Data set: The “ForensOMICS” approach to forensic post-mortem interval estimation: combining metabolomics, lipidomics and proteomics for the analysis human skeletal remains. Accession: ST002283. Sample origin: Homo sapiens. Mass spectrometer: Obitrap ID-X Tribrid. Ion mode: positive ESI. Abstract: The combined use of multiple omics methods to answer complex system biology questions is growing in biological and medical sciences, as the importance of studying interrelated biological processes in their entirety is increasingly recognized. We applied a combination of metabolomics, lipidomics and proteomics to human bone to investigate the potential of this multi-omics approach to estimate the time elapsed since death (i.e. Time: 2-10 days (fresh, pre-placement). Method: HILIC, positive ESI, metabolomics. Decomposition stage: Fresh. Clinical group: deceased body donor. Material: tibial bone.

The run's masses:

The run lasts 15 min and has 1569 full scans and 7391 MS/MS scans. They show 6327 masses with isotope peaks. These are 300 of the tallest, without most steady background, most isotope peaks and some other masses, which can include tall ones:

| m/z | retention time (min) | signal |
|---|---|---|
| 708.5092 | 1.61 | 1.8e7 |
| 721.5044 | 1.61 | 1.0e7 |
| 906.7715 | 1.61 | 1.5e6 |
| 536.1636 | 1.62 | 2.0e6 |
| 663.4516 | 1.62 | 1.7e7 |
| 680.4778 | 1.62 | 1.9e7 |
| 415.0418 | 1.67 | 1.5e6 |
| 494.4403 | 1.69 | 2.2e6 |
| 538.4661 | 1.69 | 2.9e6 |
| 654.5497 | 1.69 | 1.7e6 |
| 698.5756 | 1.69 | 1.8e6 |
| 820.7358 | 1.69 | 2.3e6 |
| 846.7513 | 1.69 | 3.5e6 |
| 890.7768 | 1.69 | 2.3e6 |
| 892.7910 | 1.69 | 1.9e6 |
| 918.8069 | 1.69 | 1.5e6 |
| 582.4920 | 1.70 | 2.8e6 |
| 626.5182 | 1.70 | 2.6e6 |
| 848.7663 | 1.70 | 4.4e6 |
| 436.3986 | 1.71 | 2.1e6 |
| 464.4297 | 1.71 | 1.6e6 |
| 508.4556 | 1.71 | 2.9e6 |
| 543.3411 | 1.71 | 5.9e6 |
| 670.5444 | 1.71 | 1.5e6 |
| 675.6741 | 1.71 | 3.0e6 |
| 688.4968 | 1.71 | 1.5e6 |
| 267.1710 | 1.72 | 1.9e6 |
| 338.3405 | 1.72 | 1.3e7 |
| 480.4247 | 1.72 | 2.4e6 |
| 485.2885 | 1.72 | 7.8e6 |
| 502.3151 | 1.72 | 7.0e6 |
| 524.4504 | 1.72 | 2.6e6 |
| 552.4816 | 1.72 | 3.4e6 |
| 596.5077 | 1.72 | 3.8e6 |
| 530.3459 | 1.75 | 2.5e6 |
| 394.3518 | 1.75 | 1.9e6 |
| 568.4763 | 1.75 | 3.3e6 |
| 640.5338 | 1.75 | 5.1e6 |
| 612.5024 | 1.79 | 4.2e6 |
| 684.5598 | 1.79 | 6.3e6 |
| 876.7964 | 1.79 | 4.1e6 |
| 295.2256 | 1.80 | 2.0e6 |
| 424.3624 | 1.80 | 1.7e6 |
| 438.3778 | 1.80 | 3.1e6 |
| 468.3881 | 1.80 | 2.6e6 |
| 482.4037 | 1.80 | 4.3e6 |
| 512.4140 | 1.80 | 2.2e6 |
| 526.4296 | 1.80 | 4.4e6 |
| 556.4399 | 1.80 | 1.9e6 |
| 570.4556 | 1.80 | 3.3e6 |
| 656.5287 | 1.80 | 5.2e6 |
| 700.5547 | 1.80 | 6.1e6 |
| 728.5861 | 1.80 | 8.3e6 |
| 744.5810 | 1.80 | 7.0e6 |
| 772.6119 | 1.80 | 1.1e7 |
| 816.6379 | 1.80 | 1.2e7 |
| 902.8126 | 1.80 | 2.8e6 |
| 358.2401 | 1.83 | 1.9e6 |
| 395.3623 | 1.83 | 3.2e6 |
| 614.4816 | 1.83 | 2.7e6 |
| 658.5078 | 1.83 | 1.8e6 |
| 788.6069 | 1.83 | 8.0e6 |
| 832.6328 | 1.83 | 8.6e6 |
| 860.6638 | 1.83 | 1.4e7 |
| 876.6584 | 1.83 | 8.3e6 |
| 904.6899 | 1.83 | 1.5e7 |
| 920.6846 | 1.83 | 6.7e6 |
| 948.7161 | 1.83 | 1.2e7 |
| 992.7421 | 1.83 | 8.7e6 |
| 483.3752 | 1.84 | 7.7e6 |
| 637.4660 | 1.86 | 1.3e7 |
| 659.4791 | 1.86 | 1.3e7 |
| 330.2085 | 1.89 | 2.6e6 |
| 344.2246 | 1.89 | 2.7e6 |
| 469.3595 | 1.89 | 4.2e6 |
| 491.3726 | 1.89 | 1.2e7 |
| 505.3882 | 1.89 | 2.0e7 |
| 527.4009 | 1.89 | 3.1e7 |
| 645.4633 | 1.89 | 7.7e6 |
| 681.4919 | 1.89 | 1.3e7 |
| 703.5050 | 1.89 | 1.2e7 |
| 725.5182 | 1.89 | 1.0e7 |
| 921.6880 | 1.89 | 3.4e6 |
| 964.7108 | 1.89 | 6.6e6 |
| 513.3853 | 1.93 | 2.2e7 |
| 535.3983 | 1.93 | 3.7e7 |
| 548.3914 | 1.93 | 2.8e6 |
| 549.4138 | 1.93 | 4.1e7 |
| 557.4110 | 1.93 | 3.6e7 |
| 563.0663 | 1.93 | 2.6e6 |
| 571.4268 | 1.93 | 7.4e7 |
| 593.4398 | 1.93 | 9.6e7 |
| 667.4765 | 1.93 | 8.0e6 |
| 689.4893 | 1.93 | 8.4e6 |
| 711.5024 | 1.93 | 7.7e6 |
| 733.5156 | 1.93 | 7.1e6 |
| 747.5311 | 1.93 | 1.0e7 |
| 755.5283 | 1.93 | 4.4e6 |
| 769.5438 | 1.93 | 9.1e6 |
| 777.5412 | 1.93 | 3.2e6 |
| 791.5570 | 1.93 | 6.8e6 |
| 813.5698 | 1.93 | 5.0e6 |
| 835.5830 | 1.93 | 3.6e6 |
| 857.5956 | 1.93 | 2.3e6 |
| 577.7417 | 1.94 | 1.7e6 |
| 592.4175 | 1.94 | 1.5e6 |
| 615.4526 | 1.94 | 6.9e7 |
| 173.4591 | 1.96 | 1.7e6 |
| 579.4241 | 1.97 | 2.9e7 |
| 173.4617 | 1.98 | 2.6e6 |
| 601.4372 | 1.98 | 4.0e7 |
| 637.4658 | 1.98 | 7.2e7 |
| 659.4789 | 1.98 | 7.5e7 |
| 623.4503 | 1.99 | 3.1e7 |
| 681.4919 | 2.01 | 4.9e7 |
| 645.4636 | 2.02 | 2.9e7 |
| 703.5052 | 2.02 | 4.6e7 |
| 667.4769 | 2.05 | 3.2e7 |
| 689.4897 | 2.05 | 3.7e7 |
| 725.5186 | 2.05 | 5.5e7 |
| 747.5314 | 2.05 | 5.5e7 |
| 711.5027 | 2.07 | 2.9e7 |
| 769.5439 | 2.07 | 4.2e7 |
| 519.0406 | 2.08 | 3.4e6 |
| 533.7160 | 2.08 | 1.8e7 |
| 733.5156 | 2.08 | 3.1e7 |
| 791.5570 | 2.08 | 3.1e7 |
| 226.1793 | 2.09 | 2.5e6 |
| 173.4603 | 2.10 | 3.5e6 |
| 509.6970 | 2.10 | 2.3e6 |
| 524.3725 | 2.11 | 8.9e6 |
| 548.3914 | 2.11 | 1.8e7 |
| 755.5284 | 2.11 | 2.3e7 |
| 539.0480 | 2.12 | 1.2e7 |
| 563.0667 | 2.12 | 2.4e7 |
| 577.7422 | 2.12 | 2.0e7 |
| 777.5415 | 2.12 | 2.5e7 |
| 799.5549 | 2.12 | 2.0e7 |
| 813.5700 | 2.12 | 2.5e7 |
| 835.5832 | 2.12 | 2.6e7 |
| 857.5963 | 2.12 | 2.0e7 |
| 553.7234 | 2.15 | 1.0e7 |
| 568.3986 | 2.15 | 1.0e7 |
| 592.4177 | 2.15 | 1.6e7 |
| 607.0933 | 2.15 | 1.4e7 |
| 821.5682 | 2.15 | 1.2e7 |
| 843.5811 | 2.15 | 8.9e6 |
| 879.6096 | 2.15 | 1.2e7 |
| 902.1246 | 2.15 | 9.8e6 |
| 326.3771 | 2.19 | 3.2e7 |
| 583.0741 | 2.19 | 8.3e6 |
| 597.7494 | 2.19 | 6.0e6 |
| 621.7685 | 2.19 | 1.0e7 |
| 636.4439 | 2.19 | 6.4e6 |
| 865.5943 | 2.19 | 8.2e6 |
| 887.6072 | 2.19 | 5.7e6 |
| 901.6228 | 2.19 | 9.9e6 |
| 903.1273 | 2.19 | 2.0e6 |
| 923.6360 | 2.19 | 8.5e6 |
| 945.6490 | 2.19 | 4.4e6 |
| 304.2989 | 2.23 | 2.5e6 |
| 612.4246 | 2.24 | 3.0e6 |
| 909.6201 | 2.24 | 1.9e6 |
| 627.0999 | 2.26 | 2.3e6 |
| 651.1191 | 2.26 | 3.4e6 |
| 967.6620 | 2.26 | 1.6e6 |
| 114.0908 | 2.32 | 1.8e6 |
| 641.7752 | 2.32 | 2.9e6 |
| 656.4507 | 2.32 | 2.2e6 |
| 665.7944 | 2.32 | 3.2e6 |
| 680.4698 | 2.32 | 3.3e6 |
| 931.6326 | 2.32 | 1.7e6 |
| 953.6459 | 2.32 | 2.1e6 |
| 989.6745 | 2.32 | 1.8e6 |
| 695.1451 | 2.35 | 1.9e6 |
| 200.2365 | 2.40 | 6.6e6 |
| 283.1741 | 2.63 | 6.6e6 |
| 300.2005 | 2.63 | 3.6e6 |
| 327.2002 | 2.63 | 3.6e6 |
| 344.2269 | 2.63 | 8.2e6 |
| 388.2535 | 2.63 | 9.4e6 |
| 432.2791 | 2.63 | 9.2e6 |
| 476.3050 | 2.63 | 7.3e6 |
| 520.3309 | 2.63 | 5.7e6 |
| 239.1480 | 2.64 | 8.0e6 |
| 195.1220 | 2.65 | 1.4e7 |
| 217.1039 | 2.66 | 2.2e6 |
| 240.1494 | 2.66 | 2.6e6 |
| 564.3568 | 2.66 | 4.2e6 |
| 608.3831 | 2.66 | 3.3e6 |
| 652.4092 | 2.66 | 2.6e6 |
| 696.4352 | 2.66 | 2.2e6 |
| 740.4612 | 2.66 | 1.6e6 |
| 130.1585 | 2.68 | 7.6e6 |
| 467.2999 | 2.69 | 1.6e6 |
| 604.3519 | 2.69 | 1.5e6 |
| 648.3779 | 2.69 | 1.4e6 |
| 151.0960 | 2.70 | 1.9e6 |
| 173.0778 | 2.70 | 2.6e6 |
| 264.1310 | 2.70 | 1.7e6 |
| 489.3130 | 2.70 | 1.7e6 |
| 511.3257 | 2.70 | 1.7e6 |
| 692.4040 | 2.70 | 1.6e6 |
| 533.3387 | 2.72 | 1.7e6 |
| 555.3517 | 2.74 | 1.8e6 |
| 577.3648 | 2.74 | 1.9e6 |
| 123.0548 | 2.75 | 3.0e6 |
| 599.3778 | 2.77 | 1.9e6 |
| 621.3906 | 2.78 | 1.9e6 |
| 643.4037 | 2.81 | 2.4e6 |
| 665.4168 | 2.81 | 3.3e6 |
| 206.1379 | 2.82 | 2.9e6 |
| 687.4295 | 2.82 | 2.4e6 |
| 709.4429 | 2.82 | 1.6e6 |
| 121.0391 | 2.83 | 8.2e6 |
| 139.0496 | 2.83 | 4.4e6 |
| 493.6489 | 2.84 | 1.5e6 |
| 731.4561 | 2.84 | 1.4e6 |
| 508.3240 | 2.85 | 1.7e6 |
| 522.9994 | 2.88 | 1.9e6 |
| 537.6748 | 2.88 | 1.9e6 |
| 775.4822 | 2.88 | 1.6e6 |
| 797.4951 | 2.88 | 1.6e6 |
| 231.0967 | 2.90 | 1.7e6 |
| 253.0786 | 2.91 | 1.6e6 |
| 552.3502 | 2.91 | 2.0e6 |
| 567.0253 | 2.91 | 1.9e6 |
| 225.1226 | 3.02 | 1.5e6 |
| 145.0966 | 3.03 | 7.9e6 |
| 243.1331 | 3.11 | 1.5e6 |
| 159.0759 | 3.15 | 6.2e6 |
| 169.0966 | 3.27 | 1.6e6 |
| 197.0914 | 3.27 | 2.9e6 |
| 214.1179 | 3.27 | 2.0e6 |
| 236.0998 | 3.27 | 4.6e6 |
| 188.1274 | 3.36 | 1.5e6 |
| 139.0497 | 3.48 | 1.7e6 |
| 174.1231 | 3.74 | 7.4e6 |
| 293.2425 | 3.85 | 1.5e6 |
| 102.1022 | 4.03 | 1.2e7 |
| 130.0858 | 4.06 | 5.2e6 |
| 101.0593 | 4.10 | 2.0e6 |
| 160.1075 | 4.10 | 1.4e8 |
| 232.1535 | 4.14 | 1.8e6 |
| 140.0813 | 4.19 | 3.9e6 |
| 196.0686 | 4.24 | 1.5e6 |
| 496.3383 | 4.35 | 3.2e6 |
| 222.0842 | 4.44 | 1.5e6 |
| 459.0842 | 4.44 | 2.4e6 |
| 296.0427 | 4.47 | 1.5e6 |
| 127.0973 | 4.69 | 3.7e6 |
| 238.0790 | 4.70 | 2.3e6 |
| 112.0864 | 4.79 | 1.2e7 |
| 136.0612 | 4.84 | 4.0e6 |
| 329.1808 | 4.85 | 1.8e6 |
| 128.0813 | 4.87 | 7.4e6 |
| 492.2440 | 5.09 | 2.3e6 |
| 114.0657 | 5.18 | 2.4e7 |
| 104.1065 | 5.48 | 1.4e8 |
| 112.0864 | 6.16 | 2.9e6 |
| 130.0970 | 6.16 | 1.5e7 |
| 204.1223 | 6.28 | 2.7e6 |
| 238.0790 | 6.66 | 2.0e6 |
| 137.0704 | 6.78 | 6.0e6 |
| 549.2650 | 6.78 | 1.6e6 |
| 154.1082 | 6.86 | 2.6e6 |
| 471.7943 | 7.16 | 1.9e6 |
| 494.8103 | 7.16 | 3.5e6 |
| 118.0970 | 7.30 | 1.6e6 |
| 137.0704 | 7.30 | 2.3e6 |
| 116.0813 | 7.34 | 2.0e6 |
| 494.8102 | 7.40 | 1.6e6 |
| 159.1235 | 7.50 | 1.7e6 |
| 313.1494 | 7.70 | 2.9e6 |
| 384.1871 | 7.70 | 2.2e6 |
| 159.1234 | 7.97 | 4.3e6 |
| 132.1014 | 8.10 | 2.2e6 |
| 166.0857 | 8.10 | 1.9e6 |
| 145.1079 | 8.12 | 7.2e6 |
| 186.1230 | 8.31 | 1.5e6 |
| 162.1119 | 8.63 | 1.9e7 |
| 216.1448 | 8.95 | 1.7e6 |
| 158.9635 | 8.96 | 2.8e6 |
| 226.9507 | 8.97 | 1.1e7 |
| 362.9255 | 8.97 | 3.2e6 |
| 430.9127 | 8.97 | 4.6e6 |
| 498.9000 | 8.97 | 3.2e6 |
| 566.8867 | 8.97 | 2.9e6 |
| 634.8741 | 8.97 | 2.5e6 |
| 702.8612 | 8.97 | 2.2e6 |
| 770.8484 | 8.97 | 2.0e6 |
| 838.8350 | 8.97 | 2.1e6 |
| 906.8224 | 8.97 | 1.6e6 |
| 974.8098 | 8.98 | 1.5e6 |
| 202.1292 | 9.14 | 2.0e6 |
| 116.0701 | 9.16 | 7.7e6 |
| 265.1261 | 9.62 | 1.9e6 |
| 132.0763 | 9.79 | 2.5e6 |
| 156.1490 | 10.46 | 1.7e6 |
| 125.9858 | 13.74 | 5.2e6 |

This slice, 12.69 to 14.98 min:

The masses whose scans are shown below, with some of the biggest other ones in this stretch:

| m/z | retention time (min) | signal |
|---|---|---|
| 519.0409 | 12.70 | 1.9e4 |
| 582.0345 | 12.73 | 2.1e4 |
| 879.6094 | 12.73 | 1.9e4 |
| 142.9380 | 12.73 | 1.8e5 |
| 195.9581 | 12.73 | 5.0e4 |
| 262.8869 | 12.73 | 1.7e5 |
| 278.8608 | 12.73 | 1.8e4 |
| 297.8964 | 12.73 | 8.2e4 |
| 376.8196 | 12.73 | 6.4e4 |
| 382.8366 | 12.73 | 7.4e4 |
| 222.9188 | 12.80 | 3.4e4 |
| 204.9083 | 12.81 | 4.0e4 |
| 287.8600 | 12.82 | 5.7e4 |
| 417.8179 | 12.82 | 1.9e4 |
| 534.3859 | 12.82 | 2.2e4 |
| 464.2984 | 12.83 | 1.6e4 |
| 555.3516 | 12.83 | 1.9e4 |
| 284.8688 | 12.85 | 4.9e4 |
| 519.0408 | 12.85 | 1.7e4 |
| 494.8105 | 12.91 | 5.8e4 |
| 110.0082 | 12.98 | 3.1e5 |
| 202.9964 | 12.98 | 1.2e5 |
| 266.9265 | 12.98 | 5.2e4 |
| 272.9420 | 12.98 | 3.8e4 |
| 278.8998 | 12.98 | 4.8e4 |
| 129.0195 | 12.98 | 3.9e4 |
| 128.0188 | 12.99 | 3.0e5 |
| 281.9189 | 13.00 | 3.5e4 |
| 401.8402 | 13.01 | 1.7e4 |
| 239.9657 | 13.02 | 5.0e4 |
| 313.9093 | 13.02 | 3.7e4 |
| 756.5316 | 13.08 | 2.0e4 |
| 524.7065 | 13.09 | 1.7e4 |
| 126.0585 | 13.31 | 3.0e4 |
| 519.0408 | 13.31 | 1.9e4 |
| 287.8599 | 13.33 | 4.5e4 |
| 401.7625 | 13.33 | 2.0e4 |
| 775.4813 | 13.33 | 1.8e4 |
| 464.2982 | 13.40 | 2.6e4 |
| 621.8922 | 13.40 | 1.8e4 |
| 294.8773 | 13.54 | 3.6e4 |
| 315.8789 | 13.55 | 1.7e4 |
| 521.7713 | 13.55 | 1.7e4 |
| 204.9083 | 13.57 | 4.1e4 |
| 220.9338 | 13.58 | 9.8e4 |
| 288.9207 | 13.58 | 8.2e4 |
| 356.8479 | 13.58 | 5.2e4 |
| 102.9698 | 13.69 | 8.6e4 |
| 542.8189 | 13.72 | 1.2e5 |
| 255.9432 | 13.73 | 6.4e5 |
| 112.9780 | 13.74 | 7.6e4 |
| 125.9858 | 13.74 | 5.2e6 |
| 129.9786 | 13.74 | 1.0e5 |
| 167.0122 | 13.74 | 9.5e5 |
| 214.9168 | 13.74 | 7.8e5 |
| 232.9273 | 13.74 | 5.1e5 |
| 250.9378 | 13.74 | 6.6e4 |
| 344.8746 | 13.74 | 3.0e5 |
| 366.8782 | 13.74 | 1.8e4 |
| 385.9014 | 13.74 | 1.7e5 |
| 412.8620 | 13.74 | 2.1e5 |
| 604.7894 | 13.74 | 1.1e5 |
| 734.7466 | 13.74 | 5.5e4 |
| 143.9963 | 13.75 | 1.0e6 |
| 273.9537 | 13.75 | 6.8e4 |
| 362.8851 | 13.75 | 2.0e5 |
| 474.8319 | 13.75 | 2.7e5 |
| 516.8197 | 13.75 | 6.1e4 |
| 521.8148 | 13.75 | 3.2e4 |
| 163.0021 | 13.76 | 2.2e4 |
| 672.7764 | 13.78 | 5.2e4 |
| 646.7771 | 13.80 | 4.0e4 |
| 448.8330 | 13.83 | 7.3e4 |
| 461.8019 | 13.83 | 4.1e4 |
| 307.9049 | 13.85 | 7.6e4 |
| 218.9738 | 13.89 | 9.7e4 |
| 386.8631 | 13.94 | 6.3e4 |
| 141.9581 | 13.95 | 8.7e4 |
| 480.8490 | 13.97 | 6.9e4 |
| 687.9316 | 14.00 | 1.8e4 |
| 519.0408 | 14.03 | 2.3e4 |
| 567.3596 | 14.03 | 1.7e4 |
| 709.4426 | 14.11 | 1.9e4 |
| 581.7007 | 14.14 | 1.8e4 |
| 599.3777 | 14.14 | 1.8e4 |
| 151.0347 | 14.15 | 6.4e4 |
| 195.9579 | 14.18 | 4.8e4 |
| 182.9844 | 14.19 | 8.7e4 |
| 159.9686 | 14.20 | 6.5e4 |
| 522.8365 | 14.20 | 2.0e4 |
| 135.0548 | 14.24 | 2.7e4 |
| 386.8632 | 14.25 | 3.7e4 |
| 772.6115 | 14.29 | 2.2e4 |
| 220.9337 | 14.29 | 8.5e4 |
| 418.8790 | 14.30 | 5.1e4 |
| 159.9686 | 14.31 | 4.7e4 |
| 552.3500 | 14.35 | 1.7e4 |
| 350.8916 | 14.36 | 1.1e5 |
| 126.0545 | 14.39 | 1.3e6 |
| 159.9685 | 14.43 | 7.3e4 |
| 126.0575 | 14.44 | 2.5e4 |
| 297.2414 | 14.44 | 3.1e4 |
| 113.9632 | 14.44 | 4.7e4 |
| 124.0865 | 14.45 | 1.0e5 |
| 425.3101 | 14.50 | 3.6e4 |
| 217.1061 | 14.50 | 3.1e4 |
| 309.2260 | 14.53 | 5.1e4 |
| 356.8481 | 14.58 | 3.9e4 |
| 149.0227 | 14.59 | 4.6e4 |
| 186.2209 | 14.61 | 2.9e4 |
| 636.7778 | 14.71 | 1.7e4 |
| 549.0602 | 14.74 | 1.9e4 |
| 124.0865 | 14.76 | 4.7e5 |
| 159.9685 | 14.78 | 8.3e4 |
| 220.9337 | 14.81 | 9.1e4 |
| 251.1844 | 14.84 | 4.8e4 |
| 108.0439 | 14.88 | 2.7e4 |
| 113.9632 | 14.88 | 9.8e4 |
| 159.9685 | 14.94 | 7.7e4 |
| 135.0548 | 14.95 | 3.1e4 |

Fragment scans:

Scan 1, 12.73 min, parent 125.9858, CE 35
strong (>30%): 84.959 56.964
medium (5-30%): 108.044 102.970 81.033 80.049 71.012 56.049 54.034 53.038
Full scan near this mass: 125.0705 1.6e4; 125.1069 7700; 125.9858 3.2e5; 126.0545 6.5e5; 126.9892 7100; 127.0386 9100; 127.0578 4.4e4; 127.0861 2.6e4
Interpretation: Reads as calcium adduct ion (CaC3H4NO2+). Estimated probability 0.60. The spectrum may be mixed.

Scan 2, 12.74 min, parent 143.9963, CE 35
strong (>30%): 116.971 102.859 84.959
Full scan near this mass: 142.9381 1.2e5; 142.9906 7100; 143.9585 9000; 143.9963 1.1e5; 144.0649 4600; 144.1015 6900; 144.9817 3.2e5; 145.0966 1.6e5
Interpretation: Likely inorganic or metal-containing ion. This scan alone may not settle the call. Estimated probability 0.78.

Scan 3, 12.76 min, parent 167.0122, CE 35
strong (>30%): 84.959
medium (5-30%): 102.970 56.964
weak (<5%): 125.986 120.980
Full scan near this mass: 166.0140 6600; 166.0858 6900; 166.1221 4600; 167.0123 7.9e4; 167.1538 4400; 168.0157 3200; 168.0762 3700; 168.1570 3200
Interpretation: Likely inorganic or metal-containing ion. Estimated probability 0.80.

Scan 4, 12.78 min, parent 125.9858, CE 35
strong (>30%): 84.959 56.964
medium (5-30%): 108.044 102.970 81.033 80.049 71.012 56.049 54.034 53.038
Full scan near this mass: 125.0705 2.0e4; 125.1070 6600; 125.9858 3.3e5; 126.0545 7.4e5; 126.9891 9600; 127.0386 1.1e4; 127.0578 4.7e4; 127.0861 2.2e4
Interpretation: Reads as calcium adduct ion (CaC3H4NO2+). Estimated probability 0.60. The spectrum may be mixed.

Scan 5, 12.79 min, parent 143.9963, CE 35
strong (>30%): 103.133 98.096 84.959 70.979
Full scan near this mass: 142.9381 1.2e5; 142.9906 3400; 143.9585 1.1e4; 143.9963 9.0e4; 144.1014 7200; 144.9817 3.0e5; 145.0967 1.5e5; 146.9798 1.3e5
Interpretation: Likely inorganic or metal-containing ion. This scan alone may not settle the call. Estimated probability 0.78.

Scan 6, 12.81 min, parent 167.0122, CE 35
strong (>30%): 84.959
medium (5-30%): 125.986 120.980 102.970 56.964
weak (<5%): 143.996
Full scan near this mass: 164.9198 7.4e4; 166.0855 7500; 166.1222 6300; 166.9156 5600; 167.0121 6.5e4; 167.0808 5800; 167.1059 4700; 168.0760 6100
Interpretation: Likely inorganic or metal-containing ion. Estimated probability 0.80.

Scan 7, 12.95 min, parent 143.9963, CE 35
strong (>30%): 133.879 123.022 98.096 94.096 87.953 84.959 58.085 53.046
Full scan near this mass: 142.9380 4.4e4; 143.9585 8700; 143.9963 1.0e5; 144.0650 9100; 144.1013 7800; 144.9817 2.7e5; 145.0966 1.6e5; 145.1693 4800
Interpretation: Likely inorganic or metal-containing ion. This scan alone may not settle the call. Estimated probability 0.78.

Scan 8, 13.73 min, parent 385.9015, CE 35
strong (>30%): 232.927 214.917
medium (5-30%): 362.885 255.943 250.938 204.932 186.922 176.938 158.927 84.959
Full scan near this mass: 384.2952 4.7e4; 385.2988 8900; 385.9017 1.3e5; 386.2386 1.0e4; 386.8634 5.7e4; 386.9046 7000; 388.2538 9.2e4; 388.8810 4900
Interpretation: Likely inorganic or metal-containing ion. Estimated probability 0.80.

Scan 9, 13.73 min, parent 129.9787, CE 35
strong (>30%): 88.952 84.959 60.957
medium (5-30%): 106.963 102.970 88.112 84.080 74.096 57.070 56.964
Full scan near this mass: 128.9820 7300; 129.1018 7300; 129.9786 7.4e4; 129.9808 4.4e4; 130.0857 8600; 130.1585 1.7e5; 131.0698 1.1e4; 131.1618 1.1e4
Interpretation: Likely inorganic or metal-containing ion. Estimated probability 0.80. The spectrum may be mixed.

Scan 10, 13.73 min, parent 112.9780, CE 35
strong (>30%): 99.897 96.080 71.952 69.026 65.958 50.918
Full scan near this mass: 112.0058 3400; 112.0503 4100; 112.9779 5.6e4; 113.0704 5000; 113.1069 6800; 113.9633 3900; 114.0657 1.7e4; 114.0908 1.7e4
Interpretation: Likely inorganic or metal-containing ion. Estimated probability 0.65.

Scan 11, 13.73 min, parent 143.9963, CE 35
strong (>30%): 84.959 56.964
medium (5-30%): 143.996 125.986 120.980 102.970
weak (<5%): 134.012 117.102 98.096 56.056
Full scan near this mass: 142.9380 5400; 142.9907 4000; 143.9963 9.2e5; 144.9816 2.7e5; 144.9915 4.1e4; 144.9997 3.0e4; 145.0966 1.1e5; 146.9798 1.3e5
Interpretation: Likely inorganic or metal-containing ion. Estimated probability 0.80.

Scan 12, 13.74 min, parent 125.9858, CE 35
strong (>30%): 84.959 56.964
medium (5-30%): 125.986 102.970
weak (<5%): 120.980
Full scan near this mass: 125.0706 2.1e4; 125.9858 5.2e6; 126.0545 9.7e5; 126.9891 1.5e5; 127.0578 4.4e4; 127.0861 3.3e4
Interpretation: Reads as calcium adduct ion (CaC3H4NO2+). Estimated probability 0.65.

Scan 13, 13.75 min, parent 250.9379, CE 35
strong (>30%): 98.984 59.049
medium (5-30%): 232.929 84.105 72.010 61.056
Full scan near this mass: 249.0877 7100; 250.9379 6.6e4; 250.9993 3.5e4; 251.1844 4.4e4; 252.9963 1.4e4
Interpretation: Tentative composition C4H5NaO7PS+. Another ion of the same compound would help confirm this. Some main peaks are unassigned, so the spectrum may be mixed. The spectrum may be mixed.

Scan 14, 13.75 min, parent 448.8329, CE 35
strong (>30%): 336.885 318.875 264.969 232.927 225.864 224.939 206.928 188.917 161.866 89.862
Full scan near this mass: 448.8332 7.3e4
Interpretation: Likely inorganic or metal-containing ion. Estimated probability 0.80.

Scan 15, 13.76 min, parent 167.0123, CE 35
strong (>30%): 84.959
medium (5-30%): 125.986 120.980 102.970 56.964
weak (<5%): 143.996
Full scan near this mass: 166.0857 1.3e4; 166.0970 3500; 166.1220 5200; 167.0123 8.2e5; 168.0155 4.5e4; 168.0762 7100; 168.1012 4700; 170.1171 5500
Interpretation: Likely inorganic or metal-containing ion. Estimated probability 0.80.

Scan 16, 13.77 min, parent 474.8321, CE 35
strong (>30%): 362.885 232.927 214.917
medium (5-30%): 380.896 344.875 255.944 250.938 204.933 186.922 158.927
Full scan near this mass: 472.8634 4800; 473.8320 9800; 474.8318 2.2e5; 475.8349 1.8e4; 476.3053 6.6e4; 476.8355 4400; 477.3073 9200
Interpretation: Likely inorganic or metal-containing ion. Estimated probability 0.80.

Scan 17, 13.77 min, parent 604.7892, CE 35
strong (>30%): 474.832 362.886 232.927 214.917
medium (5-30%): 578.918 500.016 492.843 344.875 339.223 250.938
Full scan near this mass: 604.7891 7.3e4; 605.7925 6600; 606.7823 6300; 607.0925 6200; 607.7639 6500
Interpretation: Likely inorganic or metal-containing ion. Estimated probability 0.80.

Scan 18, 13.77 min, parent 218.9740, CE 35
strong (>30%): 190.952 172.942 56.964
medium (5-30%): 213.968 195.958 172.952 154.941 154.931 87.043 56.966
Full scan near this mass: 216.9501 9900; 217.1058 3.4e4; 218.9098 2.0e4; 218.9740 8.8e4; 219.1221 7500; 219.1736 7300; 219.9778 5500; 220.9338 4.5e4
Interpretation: Likely inorganic or metal-containing ion. Estimated probability 0.80.

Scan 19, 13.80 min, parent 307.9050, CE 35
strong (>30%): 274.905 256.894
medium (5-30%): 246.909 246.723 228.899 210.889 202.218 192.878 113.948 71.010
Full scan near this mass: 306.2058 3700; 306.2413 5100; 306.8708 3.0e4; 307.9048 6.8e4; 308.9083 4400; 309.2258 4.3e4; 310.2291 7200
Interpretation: Likely inorganic or metal-containing ion. Estimated probability 0.80.

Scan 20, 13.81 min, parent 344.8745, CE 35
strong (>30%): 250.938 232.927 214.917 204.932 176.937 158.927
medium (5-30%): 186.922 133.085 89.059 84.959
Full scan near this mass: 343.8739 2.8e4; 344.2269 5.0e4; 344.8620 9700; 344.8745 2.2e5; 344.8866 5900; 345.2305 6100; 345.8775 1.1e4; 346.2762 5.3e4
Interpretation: Likely inorganic or metal-containing ion. Estimated probability 0.80.

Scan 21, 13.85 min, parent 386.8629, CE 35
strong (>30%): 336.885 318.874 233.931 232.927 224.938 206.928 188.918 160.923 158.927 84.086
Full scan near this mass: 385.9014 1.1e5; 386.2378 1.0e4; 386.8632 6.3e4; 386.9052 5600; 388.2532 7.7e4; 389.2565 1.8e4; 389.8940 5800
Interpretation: Likely inorganic or metal-containing ion. Estimated probability 0.80.

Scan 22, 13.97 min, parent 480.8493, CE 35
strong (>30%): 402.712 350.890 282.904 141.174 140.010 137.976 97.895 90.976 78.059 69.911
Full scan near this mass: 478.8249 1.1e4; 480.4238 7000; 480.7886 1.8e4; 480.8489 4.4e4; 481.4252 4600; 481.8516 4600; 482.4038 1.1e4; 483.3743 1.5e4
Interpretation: Likely inorganic or metal-containing ion. Estimated probability 0.65.

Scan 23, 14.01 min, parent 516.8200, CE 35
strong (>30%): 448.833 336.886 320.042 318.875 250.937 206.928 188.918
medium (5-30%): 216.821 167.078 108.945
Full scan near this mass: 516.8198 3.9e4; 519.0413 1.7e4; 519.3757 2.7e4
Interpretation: Likely inorganic or metal-containing ion. Estimated probability 0.65.

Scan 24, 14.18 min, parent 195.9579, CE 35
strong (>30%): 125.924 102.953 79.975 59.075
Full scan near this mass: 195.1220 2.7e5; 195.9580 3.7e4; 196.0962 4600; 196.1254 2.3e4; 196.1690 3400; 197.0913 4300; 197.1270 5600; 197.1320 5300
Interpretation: Likely inorganic or metal-containing ion. Estimated probability 0.65.

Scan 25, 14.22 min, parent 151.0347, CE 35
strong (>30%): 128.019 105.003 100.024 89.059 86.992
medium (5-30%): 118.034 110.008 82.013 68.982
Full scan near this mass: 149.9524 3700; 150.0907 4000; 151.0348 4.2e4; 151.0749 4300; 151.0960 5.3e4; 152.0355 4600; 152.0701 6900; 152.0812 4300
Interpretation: Reads as magnesium adduct ion (MgC5H7N2O2+). Estimated probability 0.79. The spectrum may be mixed.

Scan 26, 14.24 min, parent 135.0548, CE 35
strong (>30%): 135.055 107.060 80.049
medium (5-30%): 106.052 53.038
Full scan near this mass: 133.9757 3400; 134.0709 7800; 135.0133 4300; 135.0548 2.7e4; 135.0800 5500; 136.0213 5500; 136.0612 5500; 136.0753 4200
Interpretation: Likely formula C7H6N2O ([M+H]+, ion C7H7N2O+). Estimated probability 0.87.
Annotated peaks:
  53.038 C4H5+ (C3H2N2O lost)
  80.049 C5H6N+ (C2HNO lost)
  106.052 C6H6N2+•
  107.060 C6H7N2+ (CO lost)
  135.055 C7H7N2O+ precursor

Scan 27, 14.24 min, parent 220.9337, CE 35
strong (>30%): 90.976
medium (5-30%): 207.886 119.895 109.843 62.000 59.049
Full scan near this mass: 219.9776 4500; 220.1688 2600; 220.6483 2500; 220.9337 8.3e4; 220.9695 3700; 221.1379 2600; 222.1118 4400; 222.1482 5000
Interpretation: Likely inorganic or metal-containing ion. Estimated probability 0.65.

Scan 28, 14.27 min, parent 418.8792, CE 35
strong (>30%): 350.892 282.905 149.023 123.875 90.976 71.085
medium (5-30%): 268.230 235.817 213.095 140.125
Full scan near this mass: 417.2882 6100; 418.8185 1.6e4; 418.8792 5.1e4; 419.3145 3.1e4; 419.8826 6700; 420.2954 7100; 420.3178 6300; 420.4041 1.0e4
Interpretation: Likely inorganic or metal-containing ion. This scan alone may not settle the call. Estimated probability 0.78.

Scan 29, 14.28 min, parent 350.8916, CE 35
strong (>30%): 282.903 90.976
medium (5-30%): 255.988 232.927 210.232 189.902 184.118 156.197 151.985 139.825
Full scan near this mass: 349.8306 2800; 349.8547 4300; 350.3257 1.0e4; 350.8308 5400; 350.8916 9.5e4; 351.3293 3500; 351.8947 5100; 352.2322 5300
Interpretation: Likely inorganic or metal-containing ion. Estimated probability 0.65.

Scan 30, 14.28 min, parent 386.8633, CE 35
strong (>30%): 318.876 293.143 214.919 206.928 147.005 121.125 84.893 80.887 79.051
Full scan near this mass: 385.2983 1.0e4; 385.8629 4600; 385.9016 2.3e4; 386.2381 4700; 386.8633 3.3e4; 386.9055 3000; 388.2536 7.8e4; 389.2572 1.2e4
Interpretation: Likely inorganic or metal-containing ion. This scan alone may not settle the call. Estimated probability 0.78.

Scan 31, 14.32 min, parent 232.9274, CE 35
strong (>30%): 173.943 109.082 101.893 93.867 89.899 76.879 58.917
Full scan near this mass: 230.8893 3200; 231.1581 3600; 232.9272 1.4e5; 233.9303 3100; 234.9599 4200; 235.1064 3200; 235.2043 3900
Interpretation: Likely inorganic or metal-containing ion. Estimated probability 0.65.

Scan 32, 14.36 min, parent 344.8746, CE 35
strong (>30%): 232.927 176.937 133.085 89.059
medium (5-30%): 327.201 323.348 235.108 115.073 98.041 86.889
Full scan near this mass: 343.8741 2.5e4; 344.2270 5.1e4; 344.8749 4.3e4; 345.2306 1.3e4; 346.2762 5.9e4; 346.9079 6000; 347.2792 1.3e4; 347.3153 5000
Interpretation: Likely inorganic or metal-containing ion. This scan alone may not settle the call. Estimated probability 0.78. The spectrum may be mixed.

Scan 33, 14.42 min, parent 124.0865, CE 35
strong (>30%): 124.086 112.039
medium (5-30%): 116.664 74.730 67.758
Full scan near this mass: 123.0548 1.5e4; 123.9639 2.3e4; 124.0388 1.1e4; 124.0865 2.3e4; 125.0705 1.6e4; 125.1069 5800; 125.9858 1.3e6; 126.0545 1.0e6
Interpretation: Ion formula C6H10N3+; adduct and structure open. This scan alone may not settle the call. Some main peaks are unassigned, so the spectrum may be mixed. The spectrum may be mixed.

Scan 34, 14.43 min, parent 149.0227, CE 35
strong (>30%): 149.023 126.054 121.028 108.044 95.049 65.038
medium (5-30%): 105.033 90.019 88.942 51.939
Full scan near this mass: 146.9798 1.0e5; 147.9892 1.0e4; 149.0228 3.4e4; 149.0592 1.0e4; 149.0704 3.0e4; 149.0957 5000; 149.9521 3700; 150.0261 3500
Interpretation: Tentative composition C8H5O3+. This scan alone may not settle the call. Some main peaks are unassigned, so the spectrum may be mixed. The spectrum may be mixed.

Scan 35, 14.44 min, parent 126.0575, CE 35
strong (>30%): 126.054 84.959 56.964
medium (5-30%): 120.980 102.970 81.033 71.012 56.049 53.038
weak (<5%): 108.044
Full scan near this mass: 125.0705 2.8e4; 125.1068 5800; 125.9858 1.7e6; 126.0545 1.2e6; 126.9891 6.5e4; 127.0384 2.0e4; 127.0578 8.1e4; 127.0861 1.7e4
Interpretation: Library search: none. No confident formula. The spectrum may be mixed.

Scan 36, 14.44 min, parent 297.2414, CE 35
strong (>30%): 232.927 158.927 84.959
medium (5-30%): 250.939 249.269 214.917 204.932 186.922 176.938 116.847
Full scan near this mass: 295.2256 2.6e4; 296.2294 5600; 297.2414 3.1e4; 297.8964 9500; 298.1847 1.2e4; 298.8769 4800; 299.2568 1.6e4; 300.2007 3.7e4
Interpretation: Likely inorganic or metal-containing ion. Estimated probability 0.80.

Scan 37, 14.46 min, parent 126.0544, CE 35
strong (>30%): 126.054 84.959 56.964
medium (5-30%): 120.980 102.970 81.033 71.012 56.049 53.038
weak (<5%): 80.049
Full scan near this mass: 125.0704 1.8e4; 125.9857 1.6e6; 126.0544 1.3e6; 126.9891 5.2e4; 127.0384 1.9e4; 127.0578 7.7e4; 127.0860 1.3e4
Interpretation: Ion formula C6H8NO2+; adduct and structure open. Some main peaks are unassigned, so the spectrum may be mixed. The spectrum may be mixed.

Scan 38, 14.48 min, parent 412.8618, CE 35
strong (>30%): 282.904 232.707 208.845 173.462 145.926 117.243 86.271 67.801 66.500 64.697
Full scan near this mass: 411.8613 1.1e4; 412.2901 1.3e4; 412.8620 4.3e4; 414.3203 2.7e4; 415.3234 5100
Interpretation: Likely inorganic or metal-containing ion. This scan alone may not settle the call. Estimated probability 0.78.

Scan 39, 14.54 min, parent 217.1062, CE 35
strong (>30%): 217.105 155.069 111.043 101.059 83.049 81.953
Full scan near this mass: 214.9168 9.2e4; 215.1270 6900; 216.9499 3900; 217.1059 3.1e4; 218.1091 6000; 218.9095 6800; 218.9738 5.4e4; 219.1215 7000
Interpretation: [M+H]+ of C10H16O5, probably Lactone G (AA-DEG), O=C1CCCCC(=O)OCCOCCO1. Estimated probability 0.78.
Annotated peaks:
  83.049 C5H7O+
  101.059 C5H9O2+
  111.043 C6H7O2+
  155.069 C8H11O3+ (C2H6O2 lost)
  217.105 C10H17O5+ precursor
Chance of each structure for C10H16O5 [M+H]+:
  Lactone G (AA-DEG), O=C1CCCCC(=O)OCCOCCO1, p=0.78
  other, p=0.22

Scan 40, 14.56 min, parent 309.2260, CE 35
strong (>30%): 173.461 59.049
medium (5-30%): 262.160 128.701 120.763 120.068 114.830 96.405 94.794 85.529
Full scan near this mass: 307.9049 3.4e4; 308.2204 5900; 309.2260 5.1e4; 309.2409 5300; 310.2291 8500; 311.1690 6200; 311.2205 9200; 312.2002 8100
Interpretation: Tentative composition C15H33O6+. Some main peaks are unassigned, so the spectrum may be mixed.

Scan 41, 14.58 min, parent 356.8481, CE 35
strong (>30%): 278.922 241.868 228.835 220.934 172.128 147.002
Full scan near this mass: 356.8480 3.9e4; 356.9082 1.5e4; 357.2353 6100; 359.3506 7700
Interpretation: Likely inorganic or metal-containing ion. Estimated probability 0.65.

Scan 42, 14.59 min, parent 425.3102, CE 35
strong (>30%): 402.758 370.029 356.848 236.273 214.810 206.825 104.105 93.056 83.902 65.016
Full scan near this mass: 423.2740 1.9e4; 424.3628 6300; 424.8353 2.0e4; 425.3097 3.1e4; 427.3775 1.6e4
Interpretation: Tentative composition C21H45O8+. This scan alone may not settle the call. Some main peaks are unassigned, so the spectrum may be mixed.

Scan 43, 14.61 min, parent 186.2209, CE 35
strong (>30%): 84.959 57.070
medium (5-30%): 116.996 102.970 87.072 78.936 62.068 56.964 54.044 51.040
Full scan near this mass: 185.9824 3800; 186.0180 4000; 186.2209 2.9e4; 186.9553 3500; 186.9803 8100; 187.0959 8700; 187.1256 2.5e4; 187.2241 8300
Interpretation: Tentative composition C12H28N+. Some main peaks are unassigned, so the spectrum may be mixed.

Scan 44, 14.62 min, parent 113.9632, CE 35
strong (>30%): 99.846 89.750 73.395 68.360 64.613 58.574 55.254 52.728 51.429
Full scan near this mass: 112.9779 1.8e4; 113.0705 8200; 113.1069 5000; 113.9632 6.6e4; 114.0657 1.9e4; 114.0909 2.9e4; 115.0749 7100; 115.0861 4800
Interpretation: Reads as iron adduct ion (FeC2H4NO+). This scan alone may not settle the call. Estimated probability 0.95.

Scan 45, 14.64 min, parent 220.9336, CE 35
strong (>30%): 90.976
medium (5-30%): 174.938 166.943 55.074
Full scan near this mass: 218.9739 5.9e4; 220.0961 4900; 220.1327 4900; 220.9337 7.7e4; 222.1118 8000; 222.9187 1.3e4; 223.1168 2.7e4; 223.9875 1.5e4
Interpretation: Likely inorganic or metal-containing ion. Estimated probability 0.65.

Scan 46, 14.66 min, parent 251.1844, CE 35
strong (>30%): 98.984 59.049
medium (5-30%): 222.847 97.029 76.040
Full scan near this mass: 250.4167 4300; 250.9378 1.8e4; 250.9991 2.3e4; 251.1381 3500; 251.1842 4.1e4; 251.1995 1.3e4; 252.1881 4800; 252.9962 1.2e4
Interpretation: Ion formula C12H27O5+; adduct and structure open. This scan alone may not settle the call. The spectrum may be mixed.

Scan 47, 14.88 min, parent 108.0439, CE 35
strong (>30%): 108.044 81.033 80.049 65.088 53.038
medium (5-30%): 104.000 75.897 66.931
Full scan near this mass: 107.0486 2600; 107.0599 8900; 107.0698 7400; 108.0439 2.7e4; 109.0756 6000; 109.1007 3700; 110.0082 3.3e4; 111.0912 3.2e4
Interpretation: Ion formula C6H6NO+; adduct and structure open. Estimated probability 0.99.
Annotated peaks:
  53.038 C4H5+ (C2HNO lost)
  80.049 C5H6N+ (CO lost)
  81.033 C5H5O+ (HCN lost)
  108.044 C6H6NO+ precursor

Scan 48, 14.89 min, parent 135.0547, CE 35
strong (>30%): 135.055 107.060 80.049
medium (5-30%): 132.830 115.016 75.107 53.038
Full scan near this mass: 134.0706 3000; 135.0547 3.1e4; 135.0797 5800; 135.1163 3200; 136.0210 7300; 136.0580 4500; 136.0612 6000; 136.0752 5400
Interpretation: Ion formula C7H7N2O+; adduct and structure open. Estimated probability 1.00.
Annotated peaks:
  53.038 C4H5+ (C3H2N2O lost)
  80.049 C5H6N+ (C2HNO lost)
  107.060 C6H7N2+ (CO lost)
  135.055 C7H7N2O+ precursor

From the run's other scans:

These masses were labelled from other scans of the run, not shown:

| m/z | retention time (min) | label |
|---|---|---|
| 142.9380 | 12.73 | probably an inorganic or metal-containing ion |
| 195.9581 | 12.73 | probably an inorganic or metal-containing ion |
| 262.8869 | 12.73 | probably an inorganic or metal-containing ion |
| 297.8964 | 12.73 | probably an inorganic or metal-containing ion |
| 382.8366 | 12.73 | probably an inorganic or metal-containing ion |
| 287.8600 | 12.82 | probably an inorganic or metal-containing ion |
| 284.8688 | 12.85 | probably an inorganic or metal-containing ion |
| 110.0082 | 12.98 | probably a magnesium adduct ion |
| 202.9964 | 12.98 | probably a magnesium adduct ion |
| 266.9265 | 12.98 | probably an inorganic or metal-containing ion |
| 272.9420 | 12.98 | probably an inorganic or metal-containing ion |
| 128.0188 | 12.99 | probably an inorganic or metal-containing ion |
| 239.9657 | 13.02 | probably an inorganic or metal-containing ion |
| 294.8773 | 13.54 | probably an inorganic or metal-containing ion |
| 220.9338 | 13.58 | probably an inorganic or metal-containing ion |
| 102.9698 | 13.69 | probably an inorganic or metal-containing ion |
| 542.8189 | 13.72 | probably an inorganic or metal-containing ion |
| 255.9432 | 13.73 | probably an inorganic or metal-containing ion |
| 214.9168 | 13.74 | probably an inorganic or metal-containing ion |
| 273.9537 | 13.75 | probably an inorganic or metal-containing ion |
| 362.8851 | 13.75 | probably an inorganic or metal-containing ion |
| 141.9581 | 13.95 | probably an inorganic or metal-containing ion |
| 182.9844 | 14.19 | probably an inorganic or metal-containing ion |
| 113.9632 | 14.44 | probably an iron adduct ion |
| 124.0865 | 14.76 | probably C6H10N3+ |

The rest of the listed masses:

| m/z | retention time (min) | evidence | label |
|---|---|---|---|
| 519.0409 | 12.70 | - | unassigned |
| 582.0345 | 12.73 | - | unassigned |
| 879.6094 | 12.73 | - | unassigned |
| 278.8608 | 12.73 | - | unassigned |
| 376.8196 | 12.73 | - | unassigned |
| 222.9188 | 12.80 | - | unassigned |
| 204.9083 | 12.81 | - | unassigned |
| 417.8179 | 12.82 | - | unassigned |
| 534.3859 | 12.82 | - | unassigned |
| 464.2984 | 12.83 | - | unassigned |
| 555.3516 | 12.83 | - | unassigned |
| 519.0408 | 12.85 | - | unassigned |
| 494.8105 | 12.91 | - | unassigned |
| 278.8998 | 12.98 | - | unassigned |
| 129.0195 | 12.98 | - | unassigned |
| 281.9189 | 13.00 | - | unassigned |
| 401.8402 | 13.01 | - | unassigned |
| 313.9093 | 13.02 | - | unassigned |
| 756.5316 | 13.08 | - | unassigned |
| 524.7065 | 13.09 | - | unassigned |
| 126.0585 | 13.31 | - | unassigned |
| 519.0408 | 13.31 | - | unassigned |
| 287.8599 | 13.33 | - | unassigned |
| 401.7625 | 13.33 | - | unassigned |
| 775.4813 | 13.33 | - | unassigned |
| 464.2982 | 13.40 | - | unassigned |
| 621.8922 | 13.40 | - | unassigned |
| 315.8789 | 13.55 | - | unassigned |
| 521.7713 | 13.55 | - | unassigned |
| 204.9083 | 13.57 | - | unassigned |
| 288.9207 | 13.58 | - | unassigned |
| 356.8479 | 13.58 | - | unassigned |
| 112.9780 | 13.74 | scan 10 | probably an inorganic or metal-containing ion |
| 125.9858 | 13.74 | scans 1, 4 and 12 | probably a calcium adduct ion |
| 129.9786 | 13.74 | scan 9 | probably an inorganic or metal-containing ion |
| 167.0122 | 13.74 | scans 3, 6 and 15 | probably an inorganic or metal-containing ion |
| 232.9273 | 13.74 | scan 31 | probably an inorganic or metal-containing ion |
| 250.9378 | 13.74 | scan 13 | tentatively C4H5NaO7PS+ (the spectrum may be mixed) |
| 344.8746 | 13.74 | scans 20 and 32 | probably an inorganic or metal-containing ion |
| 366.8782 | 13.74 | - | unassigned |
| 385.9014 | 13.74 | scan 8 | probably an inorganic or metal-containing ion |
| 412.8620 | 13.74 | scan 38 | probably an inorganic or metal-containing ion |
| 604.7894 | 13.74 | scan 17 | probably an inorganic or metal-containing ion |
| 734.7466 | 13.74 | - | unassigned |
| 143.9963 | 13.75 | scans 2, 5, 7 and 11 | probably an inorganic or metal-containing ion |
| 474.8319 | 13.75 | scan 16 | probably an inorganic or metal-containing ion |
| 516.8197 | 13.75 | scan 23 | probably an inorganic or metal-containing ion |
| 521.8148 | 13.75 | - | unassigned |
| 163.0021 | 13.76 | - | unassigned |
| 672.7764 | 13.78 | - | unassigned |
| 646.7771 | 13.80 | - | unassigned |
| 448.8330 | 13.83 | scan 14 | probably an inorganic or metal-containing ion |
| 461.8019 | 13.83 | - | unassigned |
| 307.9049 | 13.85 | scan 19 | probably an inorganic or metal-containing ion |
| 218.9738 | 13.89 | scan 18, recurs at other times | probably an inorganic or metal-containing ion (perhaps background, or a peak's tail) |
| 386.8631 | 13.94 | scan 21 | probably an inorganic or metal-containing ion |
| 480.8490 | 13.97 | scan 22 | probably an inorganic or metal-containing ion |
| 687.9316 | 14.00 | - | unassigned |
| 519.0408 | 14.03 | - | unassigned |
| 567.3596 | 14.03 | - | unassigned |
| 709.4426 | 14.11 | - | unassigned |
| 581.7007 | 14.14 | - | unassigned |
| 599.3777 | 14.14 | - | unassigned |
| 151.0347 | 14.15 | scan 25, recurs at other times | probably a magnesium adduct ion (perhaps background, or a peak's tail) |
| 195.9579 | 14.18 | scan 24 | probably an inorganic or metal-containing ion |
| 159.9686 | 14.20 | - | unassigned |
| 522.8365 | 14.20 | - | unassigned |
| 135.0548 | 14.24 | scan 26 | probably C7H6N2O [M+H]+ |
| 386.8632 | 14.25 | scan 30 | probably an inorganic or metal-containing ion |
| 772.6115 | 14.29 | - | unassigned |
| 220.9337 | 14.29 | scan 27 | probably an inorganic or metal-containing ion |
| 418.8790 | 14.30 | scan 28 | probably an inorganic or metal-containing ion |
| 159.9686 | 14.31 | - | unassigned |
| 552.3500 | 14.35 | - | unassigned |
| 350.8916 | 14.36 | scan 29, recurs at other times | probably an inorganic or metal-containing ion (perhaps background, or a peak's tail) |
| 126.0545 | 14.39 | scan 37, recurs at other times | probably C6H8NO2+ (the spectrum may be mixed) (perhaps background, or a peak's tail) |
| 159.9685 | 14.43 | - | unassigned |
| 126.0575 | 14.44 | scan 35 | unassigned |
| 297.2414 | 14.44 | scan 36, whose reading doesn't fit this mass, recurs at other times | unassigned (perhaps background, or a peak's tail) |
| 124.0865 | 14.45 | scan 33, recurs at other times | probably C6H10N3+ (the spectrum may be mixed) (perhaps background, or a peak's tail) |
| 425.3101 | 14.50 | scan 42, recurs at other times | tentatively C21H45O8+ (the spectrum may be mixed) (perhaps background, or a peak's tail) |
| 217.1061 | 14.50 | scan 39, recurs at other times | likely Lactone G (AA-DEG), C10H16O5 [M+H]+, usually a lab contaminant (perhaps background, or a peak's tail) |
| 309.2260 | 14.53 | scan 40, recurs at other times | tentatively C15H33O6+ (the spectrum may be mixed) (perhaps background, or a peak's tail) |
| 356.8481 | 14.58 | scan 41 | probably an inorganic or metal-containing ion |
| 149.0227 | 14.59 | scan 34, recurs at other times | tentatively C8H5O3+ (the spectrum may be mixed) (perhaps background, or a peak's tail) |
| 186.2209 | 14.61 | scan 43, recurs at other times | tentatively C12H28N+ (the spectrum may be mixed) (perhaps background, or a peak's tail) |
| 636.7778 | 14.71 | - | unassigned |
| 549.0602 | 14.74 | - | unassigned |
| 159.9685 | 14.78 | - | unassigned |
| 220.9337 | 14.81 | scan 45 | probably an inorganic or metal-containing ion |
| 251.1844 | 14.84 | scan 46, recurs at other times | probably C12H27O5+ (the spectrum may be mixed) (perhaps background, or a peak's tail) |
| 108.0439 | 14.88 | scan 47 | C6H6NO+ |
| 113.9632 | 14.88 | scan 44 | probably an iron adduct ion |
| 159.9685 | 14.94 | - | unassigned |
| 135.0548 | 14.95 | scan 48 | C7H7N2O+ |